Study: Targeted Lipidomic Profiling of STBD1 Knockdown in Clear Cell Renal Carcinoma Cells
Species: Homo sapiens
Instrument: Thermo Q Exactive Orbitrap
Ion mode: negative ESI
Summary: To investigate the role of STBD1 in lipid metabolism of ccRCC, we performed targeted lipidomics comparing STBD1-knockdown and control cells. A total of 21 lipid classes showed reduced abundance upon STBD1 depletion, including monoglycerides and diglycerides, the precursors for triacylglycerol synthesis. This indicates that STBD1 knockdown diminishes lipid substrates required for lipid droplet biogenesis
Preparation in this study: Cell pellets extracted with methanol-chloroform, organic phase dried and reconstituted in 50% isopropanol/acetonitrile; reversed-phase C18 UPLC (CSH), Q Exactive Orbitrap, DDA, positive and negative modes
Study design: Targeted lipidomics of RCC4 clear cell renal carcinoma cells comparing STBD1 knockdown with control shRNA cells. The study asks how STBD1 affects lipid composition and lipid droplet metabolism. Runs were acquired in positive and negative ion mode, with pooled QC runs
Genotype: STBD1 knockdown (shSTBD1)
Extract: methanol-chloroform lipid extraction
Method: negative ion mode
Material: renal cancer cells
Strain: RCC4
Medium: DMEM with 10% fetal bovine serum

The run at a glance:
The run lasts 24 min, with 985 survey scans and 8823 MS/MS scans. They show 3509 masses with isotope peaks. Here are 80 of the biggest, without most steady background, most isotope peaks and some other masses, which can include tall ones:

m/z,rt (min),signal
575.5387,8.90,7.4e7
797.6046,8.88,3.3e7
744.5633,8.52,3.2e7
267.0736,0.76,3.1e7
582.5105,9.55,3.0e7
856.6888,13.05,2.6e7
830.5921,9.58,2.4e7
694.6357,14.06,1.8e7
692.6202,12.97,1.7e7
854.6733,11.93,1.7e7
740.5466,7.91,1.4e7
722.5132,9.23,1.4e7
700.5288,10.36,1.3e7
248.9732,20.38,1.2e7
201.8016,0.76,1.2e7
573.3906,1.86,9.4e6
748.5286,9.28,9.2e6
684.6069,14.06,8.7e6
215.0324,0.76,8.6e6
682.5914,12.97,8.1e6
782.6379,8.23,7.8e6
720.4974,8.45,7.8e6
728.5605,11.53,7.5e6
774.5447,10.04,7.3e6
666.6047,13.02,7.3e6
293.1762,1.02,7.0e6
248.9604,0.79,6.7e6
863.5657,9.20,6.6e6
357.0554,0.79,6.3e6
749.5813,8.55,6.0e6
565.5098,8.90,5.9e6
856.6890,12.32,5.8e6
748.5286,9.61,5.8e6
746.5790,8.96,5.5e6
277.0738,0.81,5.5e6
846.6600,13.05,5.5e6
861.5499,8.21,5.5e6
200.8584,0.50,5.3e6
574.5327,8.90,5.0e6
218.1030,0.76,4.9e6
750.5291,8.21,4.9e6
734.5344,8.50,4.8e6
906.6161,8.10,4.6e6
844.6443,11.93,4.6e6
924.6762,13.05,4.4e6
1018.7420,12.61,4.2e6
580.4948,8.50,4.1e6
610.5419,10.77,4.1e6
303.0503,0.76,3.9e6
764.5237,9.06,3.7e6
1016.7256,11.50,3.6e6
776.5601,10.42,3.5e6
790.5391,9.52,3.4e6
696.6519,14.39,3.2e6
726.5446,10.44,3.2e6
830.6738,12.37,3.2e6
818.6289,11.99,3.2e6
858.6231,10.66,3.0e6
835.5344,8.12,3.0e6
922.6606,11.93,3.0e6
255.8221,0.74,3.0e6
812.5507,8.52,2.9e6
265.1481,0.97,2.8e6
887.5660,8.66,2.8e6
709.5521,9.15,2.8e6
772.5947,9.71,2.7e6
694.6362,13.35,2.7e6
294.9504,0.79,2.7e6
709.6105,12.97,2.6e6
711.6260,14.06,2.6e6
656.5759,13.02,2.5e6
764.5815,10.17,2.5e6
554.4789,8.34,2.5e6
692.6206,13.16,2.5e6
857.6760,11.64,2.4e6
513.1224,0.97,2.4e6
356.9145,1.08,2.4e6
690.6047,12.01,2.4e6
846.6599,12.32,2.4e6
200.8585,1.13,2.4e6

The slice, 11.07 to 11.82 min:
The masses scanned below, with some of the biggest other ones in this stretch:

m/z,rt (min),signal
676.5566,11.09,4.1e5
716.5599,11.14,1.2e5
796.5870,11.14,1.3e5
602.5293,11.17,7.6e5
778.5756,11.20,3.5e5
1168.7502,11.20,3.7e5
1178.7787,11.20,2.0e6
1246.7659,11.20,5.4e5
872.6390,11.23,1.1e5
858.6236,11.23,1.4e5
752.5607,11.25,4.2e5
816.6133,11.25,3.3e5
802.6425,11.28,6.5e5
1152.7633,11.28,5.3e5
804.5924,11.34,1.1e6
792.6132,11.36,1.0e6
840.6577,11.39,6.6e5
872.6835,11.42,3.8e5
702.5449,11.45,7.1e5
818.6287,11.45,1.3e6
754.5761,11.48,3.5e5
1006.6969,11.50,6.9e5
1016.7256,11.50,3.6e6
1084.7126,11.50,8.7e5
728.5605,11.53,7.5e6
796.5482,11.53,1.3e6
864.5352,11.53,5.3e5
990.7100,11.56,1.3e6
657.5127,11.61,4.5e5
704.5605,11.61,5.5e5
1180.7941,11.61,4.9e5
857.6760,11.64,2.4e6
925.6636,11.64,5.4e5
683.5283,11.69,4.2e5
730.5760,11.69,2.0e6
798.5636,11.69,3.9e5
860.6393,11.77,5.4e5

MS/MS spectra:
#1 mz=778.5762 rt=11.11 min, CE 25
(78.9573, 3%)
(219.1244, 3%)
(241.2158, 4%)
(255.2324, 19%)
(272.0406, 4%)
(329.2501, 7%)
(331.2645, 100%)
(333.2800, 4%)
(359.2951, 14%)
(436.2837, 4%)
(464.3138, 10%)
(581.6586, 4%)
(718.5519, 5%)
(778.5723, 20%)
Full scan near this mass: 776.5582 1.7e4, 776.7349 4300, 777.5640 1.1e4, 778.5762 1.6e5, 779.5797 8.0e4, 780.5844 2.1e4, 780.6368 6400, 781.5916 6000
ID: Fragments: 464.3138 C23H47NO6P-, 436.2837 C21H43NO6P-, 359.2951 C24H39O2-, 333.2800 C22H37O2-, 331.2645 C22H35O2-, 255.2324 C16H31O2-. Ion C45H81NO7P-, likely [M-H]- of C45H82NO7P; structure open. Estimated probability 0.90. Class: Glycerophospholipids.

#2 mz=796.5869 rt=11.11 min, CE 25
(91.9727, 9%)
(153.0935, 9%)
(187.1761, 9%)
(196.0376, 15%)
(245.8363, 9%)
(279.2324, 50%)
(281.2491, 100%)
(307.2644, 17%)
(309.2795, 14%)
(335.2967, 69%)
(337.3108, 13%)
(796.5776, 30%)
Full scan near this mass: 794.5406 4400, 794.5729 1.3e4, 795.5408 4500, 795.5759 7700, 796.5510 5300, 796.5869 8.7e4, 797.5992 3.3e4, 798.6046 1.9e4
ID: Fragment formulas: 337.3108 C22H41O2-, 309.2795 C20H37O2-, 307.2644 C20H35O2-, 281.2491 C18H33O2-, 279.2324 C18H31O2-, 196.0376 C5H11NO5P-. PE 18:1_22:2, C45H84NO8P, [M-H]-; phosphatidylethanolamine by its class-specific fragments. Double-bond positions are not determined.

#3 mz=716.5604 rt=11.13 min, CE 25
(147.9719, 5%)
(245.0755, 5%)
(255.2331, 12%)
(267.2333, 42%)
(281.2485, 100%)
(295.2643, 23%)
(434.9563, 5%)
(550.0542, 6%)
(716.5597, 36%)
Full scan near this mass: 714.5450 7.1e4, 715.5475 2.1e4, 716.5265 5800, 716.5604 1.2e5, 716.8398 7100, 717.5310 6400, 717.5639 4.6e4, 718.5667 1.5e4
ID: Assigned product ions: 281.2485 C18H33O2-, 267.2333 C17H31O2-. Ion formula C40H79NO7P-; adduct and structure open. Estimated probability 0.93.

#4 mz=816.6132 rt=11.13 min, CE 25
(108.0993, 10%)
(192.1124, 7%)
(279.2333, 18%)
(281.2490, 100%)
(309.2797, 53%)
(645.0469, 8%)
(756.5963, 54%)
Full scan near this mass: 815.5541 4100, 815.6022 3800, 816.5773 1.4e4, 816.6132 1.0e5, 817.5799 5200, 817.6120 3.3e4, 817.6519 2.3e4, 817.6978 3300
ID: Fragments: 309.2797 C20H37O2-, 281.2490 C18H33O2-, 279.2333 C18H31O2-. Ion C45H87NO9P-, likely [M+HCOO]- of C44H86NO7P; structure open. Estimated probability 0.90. Class: Glycerophospholipids.

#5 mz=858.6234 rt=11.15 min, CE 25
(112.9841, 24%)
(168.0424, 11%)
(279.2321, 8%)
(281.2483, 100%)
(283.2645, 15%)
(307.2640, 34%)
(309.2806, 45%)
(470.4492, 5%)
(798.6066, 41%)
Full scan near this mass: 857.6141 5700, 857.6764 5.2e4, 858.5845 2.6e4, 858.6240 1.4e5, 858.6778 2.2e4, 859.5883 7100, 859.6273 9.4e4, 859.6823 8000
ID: Ion C47H89NO10P-, likely [M+HCOO]- of C46H88NO8P; structure open. Estimated probability 0.94. Class: Glycerophospholipids.

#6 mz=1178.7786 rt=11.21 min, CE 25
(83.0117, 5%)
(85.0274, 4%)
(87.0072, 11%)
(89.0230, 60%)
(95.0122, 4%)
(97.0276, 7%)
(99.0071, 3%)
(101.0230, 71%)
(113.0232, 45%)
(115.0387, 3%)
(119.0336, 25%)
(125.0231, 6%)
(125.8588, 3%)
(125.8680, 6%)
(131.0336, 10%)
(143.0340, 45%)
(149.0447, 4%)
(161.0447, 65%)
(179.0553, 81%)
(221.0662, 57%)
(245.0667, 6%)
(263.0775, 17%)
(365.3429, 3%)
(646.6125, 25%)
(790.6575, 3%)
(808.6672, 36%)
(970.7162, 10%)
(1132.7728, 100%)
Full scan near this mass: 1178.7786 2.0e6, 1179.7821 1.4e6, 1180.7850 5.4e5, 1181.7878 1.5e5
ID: Assigned product ions: 1132.7728 C60H110NO18-, 179.0553 C6H11O6-. Ion formula C61H112NO20-; adduct and structure open. Estimated probability 0.98. Class: Sphingolipids.

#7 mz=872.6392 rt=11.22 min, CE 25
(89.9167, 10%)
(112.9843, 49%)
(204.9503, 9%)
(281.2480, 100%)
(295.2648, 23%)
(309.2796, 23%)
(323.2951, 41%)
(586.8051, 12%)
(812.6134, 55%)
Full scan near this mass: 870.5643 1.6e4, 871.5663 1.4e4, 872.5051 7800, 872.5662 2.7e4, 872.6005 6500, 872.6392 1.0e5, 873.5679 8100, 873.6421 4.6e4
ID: Fragments: 323.2951 C21H39O2-, 281.2480 C18H33O2-. phosphatidylcholine; PC 39:2; C47H90NO8P; [M+HCOO]-.

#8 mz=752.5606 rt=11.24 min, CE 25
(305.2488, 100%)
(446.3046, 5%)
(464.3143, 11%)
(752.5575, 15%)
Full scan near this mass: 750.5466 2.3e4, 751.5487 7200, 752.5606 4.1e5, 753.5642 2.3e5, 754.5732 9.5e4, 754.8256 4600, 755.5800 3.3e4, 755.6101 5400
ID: Ion C43H79NO7P-, likely [M-H]- of C43H80NO7P; structure open. Estimated probability 1.00.

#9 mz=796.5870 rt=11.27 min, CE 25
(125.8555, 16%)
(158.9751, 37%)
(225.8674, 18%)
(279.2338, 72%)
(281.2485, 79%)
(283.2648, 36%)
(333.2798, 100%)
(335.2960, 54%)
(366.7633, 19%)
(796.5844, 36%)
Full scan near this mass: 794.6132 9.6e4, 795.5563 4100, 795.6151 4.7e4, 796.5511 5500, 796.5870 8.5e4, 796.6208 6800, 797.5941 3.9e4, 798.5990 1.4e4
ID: Assigned ions: 333.2798 C22H37O2-, 281.2485 C18H33O2-. Ion C45H83NO8P-, likely [M-H]- of C45H84NO8P; structure open. Estimated probability 0.95. Class: Glycerophospholipids.

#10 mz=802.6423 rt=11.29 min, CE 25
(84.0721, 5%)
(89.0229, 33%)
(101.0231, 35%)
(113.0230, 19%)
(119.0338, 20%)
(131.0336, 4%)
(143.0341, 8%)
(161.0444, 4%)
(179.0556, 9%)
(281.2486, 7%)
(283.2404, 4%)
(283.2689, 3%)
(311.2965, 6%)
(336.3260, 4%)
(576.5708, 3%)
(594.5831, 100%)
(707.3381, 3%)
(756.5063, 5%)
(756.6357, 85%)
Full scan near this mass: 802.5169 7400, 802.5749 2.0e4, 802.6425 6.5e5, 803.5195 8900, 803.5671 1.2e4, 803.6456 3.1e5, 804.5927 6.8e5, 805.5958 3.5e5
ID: Peaks explained: 756.6357 C44H86NO8-, 594.5831 C38H76NO3-. Ion formula C45H88NO10-; adduct and structure open. Estimated probability 0.98. Class: Sphingolipids.

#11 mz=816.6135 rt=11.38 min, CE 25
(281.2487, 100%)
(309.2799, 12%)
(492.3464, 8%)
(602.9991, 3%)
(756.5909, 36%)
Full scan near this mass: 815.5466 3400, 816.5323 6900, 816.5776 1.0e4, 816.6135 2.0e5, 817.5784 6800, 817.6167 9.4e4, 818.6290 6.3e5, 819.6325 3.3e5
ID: Fragment formulas: 756.5909 C43H83NO7P-, 309.2799 C20H37O2-, 281.2487 C18H33O2-. Ion C45H87NO9P-, likely [M+HCOO]- of C44H86NO7P; structure open. Estimated probability 0.98. Class: Glycerophospholipids.

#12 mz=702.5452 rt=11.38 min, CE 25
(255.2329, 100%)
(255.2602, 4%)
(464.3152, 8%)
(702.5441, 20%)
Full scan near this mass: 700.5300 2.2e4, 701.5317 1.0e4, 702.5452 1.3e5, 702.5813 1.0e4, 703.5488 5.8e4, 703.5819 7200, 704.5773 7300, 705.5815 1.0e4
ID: Fragment formulas: 464.3152 C23H47NO6P-, 255.2329 C16H31O2-. Ion formula C39H77NO7P-; adduct and structure open. Estimated probability 0.99.

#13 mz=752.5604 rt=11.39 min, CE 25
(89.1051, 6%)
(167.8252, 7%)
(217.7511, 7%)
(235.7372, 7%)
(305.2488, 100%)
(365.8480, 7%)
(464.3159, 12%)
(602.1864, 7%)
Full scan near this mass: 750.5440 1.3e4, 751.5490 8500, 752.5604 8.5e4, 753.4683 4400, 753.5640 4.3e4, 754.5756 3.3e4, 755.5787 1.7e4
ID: Ion C43H79NO7P-, likely [M-H]- of C43H80NO7P; structure open. Estimated probability 0.93. Class: Glycerophospholipids.

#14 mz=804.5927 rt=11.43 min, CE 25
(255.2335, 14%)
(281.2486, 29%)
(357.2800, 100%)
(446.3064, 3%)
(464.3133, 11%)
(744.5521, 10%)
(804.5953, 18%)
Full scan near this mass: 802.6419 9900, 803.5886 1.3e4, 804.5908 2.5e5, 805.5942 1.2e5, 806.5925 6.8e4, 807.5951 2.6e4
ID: Assigned product ions: 464.3133 C23H47NO6P-, 357.2800 C24H37O2-, 281.2486 C18H33O2-, 255.2335 C16H31O2-. Ion formula C47H83NO7P-; adduct and structure open. Estimated probability 1.00. Class: Glycerophospholipids.

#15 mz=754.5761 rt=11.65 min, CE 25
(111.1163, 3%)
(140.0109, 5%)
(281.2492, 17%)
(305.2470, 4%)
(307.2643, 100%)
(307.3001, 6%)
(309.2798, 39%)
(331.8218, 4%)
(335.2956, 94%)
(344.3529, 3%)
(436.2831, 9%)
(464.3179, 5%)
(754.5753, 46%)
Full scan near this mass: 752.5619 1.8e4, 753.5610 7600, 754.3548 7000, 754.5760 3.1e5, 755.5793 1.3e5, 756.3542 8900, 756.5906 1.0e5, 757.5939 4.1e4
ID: Fragments: 335.2956 C22H39O2-, 309.2798 C20H37O2-, 307.2643 C20H35O2-. Ion C43H81NO7P-, likely [M-H]- of C43H82NO7P; structure open. Estimated probability 0.97.

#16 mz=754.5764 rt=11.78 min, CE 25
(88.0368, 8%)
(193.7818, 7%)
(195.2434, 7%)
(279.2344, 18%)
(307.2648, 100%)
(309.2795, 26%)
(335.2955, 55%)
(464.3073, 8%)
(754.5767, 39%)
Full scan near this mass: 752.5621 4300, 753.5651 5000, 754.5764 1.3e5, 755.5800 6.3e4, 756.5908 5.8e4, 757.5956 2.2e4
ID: Assigned ions: 335.2955 C22H39O2-, 309.2795 C20H37O2-, 307.2648 C20H35O2-. Ion C43H81NO7P-, likely [M-H]- of C43H82NO7P; structure open. Estimated probability 0.96. Class: Glycerophospholipids.

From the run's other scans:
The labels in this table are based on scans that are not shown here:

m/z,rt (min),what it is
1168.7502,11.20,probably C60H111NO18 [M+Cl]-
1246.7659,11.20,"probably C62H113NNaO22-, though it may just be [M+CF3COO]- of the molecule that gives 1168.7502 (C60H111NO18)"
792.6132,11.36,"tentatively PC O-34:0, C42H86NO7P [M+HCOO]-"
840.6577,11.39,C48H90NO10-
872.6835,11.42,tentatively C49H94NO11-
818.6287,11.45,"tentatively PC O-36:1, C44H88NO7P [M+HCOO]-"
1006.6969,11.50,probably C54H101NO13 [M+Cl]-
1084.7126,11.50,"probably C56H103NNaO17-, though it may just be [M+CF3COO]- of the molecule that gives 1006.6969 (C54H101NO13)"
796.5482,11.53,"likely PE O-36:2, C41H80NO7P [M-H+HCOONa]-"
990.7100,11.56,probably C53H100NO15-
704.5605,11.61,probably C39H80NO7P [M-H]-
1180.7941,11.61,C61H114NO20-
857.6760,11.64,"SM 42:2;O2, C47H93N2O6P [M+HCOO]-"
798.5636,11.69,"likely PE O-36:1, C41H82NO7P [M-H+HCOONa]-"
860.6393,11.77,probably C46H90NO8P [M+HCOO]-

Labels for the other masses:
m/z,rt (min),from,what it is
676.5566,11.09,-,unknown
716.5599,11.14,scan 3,C40H79NO7P-
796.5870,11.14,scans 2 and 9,"PE 18:1_22:2, C45H84NO8P [M-H]-"
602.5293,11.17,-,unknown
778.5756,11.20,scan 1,probably C45H82NO7P [M-H]-
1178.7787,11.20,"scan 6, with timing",probably [M+HCOO]- of the molecule that gives 1168.7502 (C60H111NO18)
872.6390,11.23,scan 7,"PC 39:2, C47H90NO8P [M+HCOO]-"
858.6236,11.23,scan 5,probably C46H88NO8P [M+HCOO]-
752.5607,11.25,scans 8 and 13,probably C43H80NO7P [M-H]-
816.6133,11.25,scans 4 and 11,probably C44H86NO7P [M+HCOO]-
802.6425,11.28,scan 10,C45H88NO10-
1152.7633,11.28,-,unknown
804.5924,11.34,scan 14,C47H83NO7P-
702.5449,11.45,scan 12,C39H77NO7P-
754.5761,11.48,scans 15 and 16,probably C43H82NO7P [M-H]-
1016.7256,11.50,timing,probably [M+HCOO]- of the molecule that gives 1006.6969 (C54H101NO13)
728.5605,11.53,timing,probably [M-H]- of the molecule that gives 796.5482 (likely PE O-36:2)
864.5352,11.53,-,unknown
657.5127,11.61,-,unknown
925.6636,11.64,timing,probably [M+HCOO+HCOONa]- of the molecule that gives 857.6760 (SM 42:2;O2)
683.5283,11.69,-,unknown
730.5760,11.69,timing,probably [M-H]- of the molecule that gives 798.5636 (likely PE O-36:1)

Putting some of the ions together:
- At 11.20 min, 2 masses probably come from one molecule, C60H111NO18: 1168.7502 [M+Cl]- and 1178.7787 [M+HCOO]-.
- At 11.50 min, 2 masses probably come from one molecule, C54H101NO13: 1006.6969 [M+Cl]- and 1016.7256 [M+HCOO]-.
- At 11.53 min, 2 masses probably come from one molecule, likely PE O-36:2 (C41H80NO7P): 796.5482 [M-H+HCOONa]- and 728.5605 [M-H]-.
- At 11.64 min, 2 masses probably come from one molecule, SM 42:2;O2 (C47H93N2O6P): 857.6760 [M+HCOO]- and 925.6636 [M+HCOO+HCOONa]-.
- At 11.69 min, 2 masses probably come from one molecule, likely PE O-36:1 (C41H82NO7P): 798.5636 [M-H+HCOONa]- and 730.5760 [M-H]-.